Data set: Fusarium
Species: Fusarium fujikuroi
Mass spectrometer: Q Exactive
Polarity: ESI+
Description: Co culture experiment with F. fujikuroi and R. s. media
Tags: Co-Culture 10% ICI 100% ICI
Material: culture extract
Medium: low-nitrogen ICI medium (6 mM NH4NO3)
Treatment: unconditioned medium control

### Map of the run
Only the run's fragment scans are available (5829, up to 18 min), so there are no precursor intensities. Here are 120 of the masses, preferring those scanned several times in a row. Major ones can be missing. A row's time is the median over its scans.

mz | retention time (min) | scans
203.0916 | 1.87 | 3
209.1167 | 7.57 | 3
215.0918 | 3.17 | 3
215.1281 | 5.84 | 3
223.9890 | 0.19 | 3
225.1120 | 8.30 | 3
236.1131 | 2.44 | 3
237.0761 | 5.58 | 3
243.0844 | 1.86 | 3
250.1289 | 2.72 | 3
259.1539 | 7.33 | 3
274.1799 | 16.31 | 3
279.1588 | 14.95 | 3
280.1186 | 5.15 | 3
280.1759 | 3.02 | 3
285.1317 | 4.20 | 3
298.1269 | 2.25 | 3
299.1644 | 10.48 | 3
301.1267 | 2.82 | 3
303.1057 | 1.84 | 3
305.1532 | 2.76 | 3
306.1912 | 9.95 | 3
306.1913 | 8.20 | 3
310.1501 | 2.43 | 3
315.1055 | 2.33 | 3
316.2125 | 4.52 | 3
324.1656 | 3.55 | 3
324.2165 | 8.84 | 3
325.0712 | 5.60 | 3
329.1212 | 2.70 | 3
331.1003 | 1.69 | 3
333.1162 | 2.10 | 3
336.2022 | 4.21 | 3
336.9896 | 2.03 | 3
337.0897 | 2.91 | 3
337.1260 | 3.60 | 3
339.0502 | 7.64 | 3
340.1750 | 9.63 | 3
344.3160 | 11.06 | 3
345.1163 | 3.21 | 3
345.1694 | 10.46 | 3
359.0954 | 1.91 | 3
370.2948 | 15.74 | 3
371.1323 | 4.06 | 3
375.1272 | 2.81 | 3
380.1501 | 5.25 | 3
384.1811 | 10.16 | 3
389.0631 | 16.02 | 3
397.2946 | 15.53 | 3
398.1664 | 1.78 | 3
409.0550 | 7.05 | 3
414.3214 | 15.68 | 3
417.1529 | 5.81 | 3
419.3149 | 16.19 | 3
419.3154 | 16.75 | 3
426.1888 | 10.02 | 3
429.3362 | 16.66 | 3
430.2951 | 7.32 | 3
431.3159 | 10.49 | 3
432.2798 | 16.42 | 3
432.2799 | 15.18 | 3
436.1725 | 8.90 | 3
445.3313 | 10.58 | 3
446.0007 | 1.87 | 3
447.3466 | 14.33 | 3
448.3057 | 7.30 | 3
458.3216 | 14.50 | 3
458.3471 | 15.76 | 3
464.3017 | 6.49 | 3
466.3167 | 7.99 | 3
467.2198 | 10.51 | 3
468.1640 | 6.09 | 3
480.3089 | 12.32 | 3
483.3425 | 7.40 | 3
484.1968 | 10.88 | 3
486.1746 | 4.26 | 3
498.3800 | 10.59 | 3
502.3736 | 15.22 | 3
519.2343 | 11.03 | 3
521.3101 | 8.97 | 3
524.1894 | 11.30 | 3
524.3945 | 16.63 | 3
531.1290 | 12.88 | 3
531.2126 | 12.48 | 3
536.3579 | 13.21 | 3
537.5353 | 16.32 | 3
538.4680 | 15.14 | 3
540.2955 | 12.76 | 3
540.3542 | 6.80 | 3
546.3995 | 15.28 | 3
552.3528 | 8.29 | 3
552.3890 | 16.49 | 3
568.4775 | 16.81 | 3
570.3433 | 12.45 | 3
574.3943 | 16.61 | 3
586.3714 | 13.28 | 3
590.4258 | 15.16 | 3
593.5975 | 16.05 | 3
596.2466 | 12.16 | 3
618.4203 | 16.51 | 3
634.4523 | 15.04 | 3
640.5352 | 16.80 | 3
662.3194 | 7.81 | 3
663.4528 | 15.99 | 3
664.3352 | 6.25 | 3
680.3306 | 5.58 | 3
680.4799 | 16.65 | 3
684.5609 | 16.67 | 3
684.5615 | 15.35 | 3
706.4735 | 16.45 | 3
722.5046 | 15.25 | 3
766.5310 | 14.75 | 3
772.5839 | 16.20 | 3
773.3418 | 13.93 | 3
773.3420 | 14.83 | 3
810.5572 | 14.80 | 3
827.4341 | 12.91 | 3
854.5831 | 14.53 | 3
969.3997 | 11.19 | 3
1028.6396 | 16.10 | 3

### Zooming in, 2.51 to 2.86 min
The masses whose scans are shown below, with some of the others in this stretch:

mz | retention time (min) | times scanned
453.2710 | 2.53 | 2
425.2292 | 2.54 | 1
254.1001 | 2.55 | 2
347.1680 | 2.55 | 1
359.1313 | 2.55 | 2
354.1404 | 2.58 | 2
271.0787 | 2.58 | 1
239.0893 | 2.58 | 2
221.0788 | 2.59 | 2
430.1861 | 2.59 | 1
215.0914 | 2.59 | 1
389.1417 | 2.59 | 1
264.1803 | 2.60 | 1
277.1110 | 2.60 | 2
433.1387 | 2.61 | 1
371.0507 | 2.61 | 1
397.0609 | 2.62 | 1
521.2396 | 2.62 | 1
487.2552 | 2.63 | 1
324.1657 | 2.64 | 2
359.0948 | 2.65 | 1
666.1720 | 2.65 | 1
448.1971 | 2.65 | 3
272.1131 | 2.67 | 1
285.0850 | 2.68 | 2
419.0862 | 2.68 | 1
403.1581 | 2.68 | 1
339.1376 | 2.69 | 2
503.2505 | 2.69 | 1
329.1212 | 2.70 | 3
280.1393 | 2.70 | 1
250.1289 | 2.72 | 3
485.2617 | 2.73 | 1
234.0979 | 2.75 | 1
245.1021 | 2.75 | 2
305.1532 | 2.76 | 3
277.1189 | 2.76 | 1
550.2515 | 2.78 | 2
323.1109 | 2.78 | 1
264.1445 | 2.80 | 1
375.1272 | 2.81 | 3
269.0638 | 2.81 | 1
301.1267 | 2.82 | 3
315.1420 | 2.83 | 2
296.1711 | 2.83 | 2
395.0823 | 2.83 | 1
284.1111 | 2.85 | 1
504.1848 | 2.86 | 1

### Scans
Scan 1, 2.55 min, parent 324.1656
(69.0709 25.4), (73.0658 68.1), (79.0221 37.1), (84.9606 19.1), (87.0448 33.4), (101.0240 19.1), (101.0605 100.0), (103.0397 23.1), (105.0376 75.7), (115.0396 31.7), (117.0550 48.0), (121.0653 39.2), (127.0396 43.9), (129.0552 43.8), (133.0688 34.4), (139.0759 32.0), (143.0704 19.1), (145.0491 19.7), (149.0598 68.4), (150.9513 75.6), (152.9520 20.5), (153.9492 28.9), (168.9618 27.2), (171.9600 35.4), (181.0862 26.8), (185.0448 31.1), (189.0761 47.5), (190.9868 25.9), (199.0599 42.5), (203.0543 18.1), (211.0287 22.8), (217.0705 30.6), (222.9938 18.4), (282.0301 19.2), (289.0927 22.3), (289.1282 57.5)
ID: Likely formula C13H22O8 ([M+NH4]+, ion C13H26NO8+). A better scan would help confirm this. Confidence 0.82.
Peak formulas, by exact mass:
  69.0709: C5H9+
  73.0658: C4H9O+
  87.0448: C4H7O2+
  101.0240: C4H5O3+
  101.0605: C5H9O2+
  103.0397: C4H7O3+
  115.0396: C5H7O3+
  117.0550: C5H9O3+
  121.0653: C8H9O+
  127.0396: C6H7O3+
  129.0552: C6H9O3+
  139.0759: C8H11O2+
  143.0704: C7H11O3+
  145.0491: C6H9O4+
  149.0598: C9H9O2+
  181.0862: C10H13O3+
  189.0761: C8H13O5+
  289.1282: C13H21O7+ (H2O + NH3 lost)

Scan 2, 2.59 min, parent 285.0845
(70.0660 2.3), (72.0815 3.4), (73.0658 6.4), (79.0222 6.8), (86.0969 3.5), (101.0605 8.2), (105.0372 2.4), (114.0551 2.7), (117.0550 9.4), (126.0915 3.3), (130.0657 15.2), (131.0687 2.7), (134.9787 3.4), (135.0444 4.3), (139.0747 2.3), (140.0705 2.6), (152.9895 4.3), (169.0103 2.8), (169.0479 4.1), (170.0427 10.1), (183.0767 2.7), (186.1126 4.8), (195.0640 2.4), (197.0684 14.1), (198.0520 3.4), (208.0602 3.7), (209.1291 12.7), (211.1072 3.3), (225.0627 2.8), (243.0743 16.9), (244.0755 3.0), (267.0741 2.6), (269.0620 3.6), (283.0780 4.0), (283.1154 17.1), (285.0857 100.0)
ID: Likely formula C13H14N2O4 ([M+Na]+, ion C13H14N2NaO4+). Confidence 0.78.
Peak formulas, by exact mass:
  70.0660: C4H8N+
  72.0815: C4H10N+
  73.0658: C4H9O+
  101.0605: C5H9O2+
  114.0551: C5H8NO2+
  117.0550: C5H9O3+
  126.0915: C7H12NO+
  130.0657: C9H8N+
  135.0444: C8H7O2+
  140.0705: C7H10NO2+
  169.0479: C6H10NaO4+
  170.0427: C5H9NNaO4+
  183.0767: C8H11N2O3+
  197.0684: C10H10N2NaO+ (C3H4O3 lost)
  208.0602: C10H10NO4+ (C3H4NNa lost)
  243.0743: C11H12N2NaO3+ (C2H2O lost)
  267.0741: C13H12N2NaO3+ (H2O lost)
  285.0857: C13H14N2NaO4+ (precursor)

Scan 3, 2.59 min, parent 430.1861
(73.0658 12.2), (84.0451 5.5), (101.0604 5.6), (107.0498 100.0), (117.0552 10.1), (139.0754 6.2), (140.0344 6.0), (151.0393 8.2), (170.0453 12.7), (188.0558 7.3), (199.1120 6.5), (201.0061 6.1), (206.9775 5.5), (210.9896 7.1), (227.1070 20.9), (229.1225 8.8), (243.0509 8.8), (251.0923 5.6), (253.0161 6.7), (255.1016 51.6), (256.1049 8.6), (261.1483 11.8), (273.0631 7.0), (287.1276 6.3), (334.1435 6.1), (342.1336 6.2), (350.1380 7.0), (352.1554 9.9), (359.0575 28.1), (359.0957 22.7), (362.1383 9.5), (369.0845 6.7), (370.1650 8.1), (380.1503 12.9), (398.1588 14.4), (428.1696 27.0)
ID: Reads as metal adduct ion. Confidence 0.55.

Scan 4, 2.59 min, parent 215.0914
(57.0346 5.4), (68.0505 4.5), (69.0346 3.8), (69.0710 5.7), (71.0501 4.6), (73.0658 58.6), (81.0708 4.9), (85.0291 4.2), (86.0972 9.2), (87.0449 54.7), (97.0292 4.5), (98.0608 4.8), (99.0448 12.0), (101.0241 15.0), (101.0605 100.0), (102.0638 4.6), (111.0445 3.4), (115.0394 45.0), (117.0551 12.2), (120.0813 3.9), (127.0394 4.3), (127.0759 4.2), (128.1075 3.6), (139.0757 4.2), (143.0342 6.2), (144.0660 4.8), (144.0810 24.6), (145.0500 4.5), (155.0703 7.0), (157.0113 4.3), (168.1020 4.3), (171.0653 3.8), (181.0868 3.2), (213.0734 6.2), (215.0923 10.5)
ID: Composition C10H15O5+; not identified further. Another ion of the same compound would help confirm this. Confidence 0.91.
Peak formulas, by exact mass:
  57.0346: C3H5O+
  69.0710: C5H9+
  71.0501: C4H7O+
  73.0658: C4H9O+
  81.0708: C6H9+
  85.0291: C4H5O2+
  87.0449: C4H7O2+
  97.0292: C5H5O2+
  99.0448: C5H7O2+
  101.0241: C4H5O3+
  101.0605: C5H9O2+
  115.0394: C5H7O3+
  117.0551: C5H9O3+ (C5H6O2 lost)
  127.0394: C6H7O3+ (C4H8O2 lost)
  127.0759: C7H11O2+ (C3H4O3 lost)
  139.0757: C8H11O2+ (C2H4O3 lost)
  143.0342: C6H7O4+ (C4H8O lost)
  145.0500: C6H9O4+ (C4H6O lost)
  155.0703: C8H11O3+ (C2H4O2 lost)
  215.0923: C10H15O5+ (precursor)

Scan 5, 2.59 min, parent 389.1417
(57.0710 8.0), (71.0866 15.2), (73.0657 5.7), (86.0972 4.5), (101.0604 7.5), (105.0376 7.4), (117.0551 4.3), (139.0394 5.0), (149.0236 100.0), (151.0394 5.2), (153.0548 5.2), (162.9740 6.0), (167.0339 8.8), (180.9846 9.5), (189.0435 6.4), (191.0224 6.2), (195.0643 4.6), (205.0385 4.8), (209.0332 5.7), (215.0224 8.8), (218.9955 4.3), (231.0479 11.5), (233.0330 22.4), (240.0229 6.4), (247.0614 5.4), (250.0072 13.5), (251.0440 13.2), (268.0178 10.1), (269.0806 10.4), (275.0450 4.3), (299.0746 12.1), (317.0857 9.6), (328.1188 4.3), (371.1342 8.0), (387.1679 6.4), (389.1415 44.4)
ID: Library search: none. No confident formula. Fragments with one fitting formula: 139.0394 C7H7O3+, 101.0604 C5H9O2+, 73.0657 C4H9O+.

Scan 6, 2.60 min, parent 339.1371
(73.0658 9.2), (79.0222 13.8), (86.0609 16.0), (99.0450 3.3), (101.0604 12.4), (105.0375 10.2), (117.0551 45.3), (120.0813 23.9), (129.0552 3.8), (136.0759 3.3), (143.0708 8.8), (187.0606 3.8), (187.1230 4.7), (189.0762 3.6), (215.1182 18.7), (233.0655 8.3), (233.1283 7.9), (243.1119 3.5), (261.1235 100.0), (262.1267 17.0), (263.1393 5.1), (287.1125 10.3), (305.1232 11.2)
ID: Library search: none. Formula candidates: C16H23N2O4S+ 0.54. The first would be C16H22N2O4S as [M+H]+. If C16H23N2O4S+: peaks explained: 263.1393 C14H19N2O3+, 261.1235 C14H17N2O3+, 233.1283 C13H17N2O2+, 215.1182 C13H15N2O+, 187.1230 C12H15N2+, 143.0708 C7H11O3+, 120.0813 C8H10N+, 117.0551 C5H9O3+, 105.0375 C4H9OS+, 101.0604 C5H9O2+, 86.0609 C4H8NO+, 79.0222 C2H7OS+, 73.0658 C4H9O+.

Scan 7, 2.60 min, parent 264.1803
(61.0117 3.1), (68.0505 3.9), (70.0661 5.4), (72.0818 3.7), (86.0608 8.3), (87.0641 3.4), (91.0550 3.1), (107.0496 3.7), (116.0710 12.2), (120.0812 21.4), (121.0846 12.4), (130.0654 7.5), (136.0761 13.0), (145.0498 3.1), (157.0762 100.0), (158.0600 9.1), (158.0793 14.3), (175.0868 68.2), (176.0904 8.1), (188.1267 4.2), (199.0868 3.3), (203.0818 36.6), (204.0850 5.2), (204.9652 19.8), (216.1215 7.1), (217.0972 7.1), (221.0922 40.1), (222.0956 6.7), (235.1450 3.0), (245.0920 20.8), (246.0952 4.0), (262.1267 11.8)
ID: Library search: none. No confident formula. Fragments with one fitting formula: 120.0812 C8H10N+, 116.0710 C5H10NO2+, 86.0608 C4H8NO+, 70.0661 C4H8N+. Often a marker: 120.0812 (phenylalanine immonium); isomers are possible.

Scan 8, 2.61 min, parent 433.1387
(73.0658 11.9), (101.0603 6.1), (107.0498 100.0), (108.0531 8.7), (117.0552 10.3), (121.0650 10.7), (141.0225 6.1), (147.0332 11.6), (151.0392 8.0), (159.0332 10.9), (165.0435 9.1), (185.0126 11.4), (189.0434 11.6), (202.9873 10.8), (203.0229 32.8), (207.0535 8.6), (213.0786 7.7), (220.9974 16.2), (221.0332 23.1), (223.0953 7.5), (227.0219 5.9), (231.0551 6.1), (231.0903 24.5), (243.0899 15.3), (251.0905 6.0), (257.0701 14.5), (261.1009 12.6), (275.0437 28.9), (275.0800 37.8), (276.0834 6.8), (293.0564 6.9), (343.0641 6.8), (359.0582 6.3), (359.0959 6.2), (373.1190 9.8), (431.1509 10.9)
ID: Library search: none. Formula candidates: C16H25N4O8S+ 0.10. Fragments with one fitting formula: 117.0552 C5H9O3+, 107.0498 C7H7O+, 101.0603 C5H9O2+, 73.0658 C4H9O+.

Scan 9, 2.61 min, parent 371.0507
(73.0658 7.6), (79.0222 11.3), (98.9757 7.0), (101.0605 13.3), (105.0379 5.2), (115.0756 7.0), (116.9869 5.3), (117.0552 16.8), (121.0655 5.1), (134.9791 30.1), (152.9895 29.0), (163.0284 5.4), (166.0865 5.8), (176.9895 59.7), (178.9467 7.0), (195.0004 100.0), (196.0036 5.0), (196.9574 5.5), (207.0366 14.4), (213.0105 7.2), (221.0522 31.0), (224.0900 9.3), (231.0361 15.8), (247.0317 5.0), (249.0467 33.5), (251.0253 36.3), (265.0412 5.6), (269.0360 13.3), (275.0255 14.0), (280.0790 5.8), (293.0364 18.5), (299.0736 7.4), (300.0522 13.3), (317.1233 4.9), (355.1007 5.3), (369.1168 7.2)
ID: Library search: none. No confident formula. Fragments with one fitting formula: 121.0655 C8H9O+, 117.0552 C5H9O3+, 101.0605 C5H9O2+.

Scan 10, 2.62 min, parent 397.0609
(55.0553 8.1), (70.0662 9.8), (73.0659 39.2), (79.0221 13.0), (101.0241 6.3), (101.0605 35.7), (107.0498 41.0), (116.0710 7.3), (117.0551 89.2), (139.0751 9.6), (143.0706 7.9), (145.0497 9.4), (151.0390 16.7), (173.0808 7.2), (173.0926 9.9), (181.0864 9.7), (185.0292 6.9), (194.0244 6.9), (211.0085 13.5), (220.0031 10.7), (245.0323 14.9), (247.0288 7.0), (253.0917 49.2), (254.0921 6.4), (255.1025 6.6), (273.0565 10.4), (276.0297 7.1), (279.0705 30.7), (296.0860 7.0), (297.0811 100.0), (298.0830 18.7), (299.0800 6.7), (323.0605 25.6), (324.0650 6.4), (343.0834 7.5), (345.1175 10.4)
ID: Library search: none. Formula candidates: C17H18ClN2O5S+ 0.08. Neutral losses: C2H2O3 to 323.0605. Fragments with one fitting formula: 173.0926 C7H13N2O3+, 117.0551 C5H9O3+, 116.0710 C5H10NO2+, 107.0498 C7H7O+, 101.0605 C5H9O2+, 101.0241 C4H5O3+.

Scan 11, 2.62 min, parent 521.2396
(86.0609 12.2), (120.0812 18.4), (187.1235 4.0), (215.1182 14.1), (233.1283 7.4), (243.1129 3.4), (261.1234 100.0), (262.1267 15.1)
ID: Composition C28H33N4O6+; not identified further. Confidence 1.00. Class: Carboxylic acids and derivatives.
Peak formulas, by exact mass:
  86.0609: C4H8NO+
  120.0812: C8H10N+
  187.1235: C12H15N2+
  215.1182: C13H15N2O+
  233.1283: C13H17N2O2+
  261.1234: C14H17N2O3+

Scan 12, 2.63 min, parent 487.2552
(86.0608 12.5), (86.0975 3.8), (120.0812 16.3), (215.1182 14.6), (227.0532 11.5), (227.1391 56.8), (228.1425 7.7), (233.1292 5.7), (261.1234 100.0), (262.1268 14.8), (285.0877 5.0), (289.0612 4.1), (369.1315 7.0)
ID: Likely formula C25H34N4O6 ([M+H]+, ion C25H35N4O6+). Confidence 0.91.
Peak formulas, by exact mass:
  86.0608: C4H8NO+
  120.0812: C8H10N+
  215.1182: C13H15N2O+
  227.1391: C11H19N2O3+
  233.1292: C13H17N2O2+
  261.1234: C14H17N2O3+
  285.0877: C15H13N2O4+
Possible structures for C25H34N4O6 [M+H]+ (probability):
  Cereusitin A, CC(C)CC1NC(=O)C2CC(O)CN2C(=O)C(Cc2ccccc2)NC(=O)C2CC(O)CN2C1=O: 0.49
  other: 0.51

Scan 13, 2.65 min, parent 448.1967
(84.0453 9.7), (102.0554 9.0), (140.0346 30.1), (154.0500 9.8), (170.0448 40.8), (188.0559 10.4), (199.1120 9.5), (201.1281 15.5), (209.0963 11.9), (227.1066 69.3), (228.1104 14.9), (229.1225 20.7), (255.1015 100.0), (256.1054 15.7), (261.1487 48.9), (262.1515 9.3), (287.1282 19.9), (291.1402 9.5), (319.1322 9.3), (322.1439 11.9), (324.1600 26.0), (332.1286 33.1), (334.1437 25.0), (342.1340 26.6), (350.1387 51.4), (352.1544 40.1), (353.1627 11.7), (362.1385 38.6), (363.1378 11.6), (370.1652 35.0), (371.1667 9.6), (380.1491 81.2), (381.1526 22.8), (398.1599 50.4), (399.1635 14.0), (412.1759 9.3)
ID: Likely formula C23H29NO8 ([M+H]+, ion C23H30NO8+). Confidence 0.98.
Peak formulas, by exact mass:
  84.0453: C4H6NO+
  102.0554: C4H8NO2+
  140.0346: C6H6NO3+
  154.0500: C7H8NO3+
  170.0448: C7H8NO4+
  188.0559: C7H10NO5+
  199.1120: C14H15O+
  201.1281: C14H17O+
  209.0963: C15H13O+
  227.1066: C15H15O2+
  229.1225: C15H17O2+
  255.1015: C16H15O3+
  261.1487: C16H21O3+
  287.1282: C17H19O4+
  291.1402: C20H19O2+
  322.1439: C20H20NO3+
  324.1600: C20H22NO3+
  332.1286: C21H18NO3+
  334.1437: C21H20NO3+
  342.1340: C19H20NO5+
  350.1387: C21H20NO4+
  352.1544: C21H22NO4+
  353.1627: C21H23NO4+•
  362.1385: C22H20NO4+
  370.1652: C21H24NO5+ (C2H6O3 lost)
  380.1491: C22H22NO5+
  398.1599: C22H24NO6+
  412.1759: C23H26NO6+ (2 H2O lost)

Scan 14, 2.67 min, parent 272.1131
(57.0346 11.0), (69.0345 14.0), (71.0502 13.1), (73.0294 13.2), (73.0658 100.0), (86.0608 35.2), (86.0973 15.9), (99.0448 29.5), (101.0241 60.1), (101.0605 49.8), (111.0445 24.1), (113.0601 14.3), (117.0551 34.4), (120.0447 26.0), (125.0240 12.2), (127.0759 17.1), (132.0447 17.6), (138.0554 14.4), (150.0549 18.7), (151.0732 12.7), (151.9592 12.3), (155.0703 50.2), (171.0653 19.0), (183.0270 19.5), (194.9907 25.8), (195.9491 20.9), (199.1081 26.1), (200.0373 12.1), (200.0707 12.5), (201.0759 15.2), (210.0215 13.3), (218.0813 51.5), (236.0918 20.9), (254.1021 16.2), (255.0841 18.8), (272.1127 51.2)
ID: Composition C12H18NO6+; not identified further. Confidence 1.00.
Peak formulas, by exact mass:
  57.0346: C3H5O+
  69.0345: C4H5O+
  71.0502: C4H7O+
  73.0294: C3H5O2+
  73.0658: C4H9O+
  86.0608: C4H8NO+
  86.0973: C5H12N+
  99.0448: C5H7O2+
  101.0241: C4H5O3+
  101.0605: C5H9O2+
  111.0445: C6H7O2+
  113.0601: C6H9O2+
  117.0551: C5H9O3+
  120.0447: C7H6NO+
  125.0240: C6H5O3+
  127.0759: C7H11O2+
  132.0447: C8H6NO+
  138.0554: C7H8NO2+
  150.0549: C8H8NO2+
  155.0703: C8H11O3+
  171.0653: C8H11O4+
  200.0707: C12H10NO2+
  201.0759: C9H13O5+ (C3H5NO lost)
  218.0813: C12H12NO3+ (3 H2O lost)
  236.0918: C12H14NO4+ (2 H2O lost)
  254.1021: C12H16NO5+ (H2O lost)
  272.1127: C12H18NO6+ (precursor)

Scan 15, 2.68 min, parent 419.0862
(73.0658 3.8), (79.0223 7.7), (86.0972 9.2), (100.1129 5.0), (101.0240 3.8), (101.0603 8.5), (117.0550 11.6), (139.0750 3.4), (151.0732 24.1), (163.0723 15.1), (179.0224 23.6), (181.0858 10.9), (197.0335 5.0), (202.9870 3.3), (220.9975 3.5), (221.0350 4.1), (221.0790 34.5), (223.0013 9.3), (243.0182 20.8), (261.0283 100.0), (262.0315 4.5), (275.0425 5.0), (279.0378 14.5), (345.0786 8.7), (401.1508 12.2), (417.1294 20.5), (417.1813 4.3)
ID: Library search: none. No confident formula. Fragments with one fitting formula: 117.0550 C5H9O3+, 101.0603 C5H9O2+, 86.0972 C5H12N+.

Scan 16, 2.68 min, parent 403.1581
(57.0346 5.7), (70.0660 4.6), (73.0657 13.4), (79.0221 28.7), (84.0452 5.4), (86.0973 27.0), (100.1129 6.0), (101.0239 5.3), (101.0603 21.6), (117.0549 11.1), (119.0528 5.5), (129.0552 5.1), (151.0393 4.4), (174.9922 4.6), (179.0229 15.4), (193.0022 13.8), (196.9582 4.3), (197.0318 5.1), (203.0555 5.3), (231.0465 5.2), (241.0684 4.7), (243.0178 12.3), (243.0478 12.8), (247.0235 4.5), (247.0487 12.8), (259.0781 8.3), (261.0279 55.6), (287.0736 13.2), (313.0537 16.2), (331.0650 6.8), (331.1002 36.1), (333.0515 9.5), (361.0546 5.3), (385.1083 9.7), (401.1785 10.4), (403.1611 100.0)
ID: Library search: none. No confident formula. Fragments with one fitting formula: 129.0552 C6H9O3+, 117.0549 C5H9O3+, 101.0603 C5H9O2+, 101.0239 C4H5O3+, 100.1129 C6H14N+, 86.0973 C5H12N+, 84.0452 C4H6NO+, 73.0657 C4H9O+, 70.0660 C4H8N+. Often a marker: 86.0973 (leucine or isoleucine immonium); isomers are possible.

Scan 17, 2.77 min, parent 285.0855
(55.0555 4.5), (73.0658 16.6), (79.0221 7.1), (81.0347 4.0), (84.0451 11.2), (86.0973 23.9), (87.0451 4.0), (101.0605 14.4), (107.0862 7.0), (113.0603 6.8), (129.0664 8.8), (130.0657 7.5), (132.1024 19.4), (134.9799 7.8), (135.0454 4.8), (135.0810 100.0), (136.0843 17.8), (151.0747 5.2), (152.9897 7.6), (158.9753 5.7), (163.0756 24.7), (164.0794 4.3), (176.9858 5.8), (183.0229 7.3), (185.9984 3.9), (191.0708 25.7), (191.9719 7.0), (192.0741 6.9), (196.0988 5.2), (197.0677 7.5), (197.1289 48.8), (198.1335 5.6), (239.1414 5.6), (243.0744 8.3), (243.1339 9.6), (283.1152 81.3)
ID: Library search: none. No confident formula. Fragments with one fitting formula: 135.0810 C9H11O+, 132.1024 C6H14NO2+, 130.0657 C9H8N+, 129.0664 C5H9N2O2+, 113.0603 C6H9O2+, 107.0862 C8H11+, 101.0605 C5H9O2+, 86.0973 C5H12N+, 84.0451 C4H6NO+, 73.0658 C4H9O+. Often a marker: 86.0973 (leucine or isoleucine immonium); isomers are possible.

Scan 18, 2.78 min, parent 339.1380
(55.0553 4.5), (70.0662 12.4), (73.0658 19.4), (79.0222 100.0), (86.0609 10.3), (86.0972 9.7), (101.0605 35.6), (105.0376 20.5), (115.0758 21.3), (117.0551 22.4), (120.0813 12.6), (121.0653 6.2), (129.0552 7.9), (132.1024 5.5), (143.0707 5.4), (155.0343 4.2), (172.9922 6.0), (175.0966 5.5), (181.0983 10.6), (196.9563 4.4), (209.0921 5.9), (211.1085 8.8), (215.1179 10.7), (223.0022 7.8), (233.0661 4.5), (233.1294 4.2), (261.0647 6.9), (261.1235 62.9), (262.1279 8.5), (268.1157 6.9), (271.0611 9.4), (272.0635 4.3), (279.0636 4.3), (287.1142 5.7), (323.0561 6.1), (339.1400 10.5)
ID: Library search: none. Formula candidates: C16H23N2O4S+ 0.10. Fragments with one fitting formula: 143.0707 C7H11O3+, 132.1024 C6H14NO2+, 129.0552 C6H9O3+, 121.0653 C8H9O+, 120.0813 C8H10N+, 117.0551 C5H9O3+, 115.0758 C6H11O2+, 101.0605 C5H9O2+, 86.0972 C5H12N+, 86.0609 C4H8NO+, 73.0658 C4H9O+.

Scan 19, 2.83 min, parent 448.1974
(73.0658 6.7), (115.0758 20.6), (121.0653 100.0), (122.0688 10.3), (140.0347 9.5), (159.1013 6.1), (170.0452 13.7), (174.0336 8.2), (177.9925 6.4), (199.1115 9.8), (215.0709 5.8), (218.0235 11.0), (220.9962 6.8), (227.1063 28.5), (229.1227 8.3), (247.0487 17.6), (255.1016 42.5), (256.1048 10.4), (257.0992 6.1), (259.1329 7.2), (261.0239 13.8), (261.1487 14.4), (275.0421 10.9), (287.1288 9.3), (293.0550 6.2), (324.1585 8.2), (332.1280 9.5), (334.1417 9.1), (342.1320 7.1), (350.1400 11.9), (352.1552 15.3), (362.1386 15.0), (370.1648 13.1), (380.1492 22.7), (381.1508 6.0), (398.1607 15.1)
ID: Ion formula probably C23H30NO8+. A better scan would help confirm this. Confidence 0.64.
Peak formulas, by exact mass:
  73.0658: C4H9O+
  115.0758: C6H11O2+
  121.0653: C8H9O+
  140.0347: C6H6NO3+
  159.1013: C8H15O3+
  170.0452: C7H8NO4+
  199.1115: C14H15O+
  215.0709: C13H11O3+
  227.1063: C15H15O2+
  229.1227: C15H17O2+
  247.0487: C12H9NO5+•
  255.1016: C16H15O3+
  259.1329: C16H19O3+
  261.1487: C16H21O3+
  275.0421: C13H9NO6+•
  287.1288: C17H19O4+
  332.1280: C21H18NO3+
  350.1400: C21H20NO4+
  352.1552: C21H22NO4+
  362.1386: C22H20NO4+
  370.1648: C21H24NO5+ (C2H6O3 lost)
  380.1492: C22H22NO5+
  398.1607: C22H24NO6+

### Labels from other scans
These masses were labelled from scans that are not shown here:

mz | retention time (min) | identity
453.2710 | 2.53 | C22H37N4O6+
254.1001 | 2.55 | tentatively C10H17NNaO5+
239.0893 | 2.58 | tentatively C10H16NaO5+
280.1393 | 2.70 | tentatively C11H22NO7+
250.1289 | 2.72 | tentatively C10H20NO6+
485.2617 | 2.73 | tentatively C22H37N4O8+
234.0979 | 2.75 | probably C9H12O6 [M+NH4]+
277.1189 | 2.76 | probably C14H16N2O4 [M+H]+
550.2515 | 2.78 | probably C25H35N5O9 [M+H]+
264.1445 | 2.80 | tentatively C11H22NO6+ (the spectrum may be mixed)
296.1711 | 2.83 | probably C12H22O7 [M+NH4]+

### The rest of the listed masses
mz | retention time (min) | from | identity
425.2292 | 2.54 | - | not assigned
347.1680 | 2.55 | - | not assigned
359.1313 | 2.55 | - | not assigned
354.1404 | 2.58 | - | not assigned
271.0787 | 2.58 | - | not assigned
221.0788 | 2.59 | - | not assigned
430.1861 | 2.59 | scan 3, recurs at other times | probably a metal adduct ion (perhaps background, or a peak's tail)
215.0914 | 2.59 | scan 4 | probably C10H15O5+
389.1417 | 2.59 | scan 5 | not assigned
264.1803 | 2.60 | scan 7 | not assigned
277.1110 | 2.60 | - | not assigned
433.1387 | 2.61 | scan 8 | not assigned
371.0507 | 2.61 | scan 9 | not assigned
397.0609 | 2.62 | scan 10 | not assigned
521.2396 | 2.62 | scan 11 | C28H33N4O6+
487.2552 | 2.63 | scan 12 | probably C25H34N4O6 [M+H]+
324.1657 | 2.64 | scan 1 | probably C13H22O8 [M+NH4]+
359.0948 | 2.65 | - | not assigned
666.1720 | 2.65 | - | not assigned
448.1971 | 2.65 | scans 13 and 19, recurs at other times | probably C23H29NO8 [M+H]+ (perhaps background, or a peak's tail)
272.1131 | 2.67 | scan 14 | C12H18NO6+
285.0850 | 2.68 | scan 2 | probably C13H14N2O4 [M+Na]+
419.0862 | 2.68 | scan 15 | not assigned
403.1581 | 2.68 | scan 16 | not assigned
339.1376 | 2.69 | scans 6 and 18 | not assigned
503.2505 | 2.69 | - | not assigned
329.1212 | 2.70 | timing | probably [M+Na]+ of the molecule that gives 324.1657 (C13H22O8)
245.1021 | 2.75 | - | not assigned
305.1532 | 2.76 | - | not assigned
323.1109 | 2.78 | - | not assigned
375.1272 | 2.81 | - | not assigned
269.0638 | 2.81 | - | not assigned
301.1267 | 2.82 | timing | probably [M+Na]+ of the molecule that gives 296.1711 (C12H22O7)
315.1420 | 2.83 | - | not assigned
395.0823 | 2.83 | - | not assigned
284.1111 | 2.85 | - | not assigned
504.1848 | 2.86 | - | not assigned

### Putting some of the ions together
- At 2.64 min, 2 masses probably come from one molecule, C13H22O8: 324.1657 [M+NH4]+ and 329.1212 [M+Na]+.
- At 2.83 min, 2 masses probably come from one molecule, C12H22O7: 296.1711 [M+NH4]+ and 301.1267 [M+Na]+.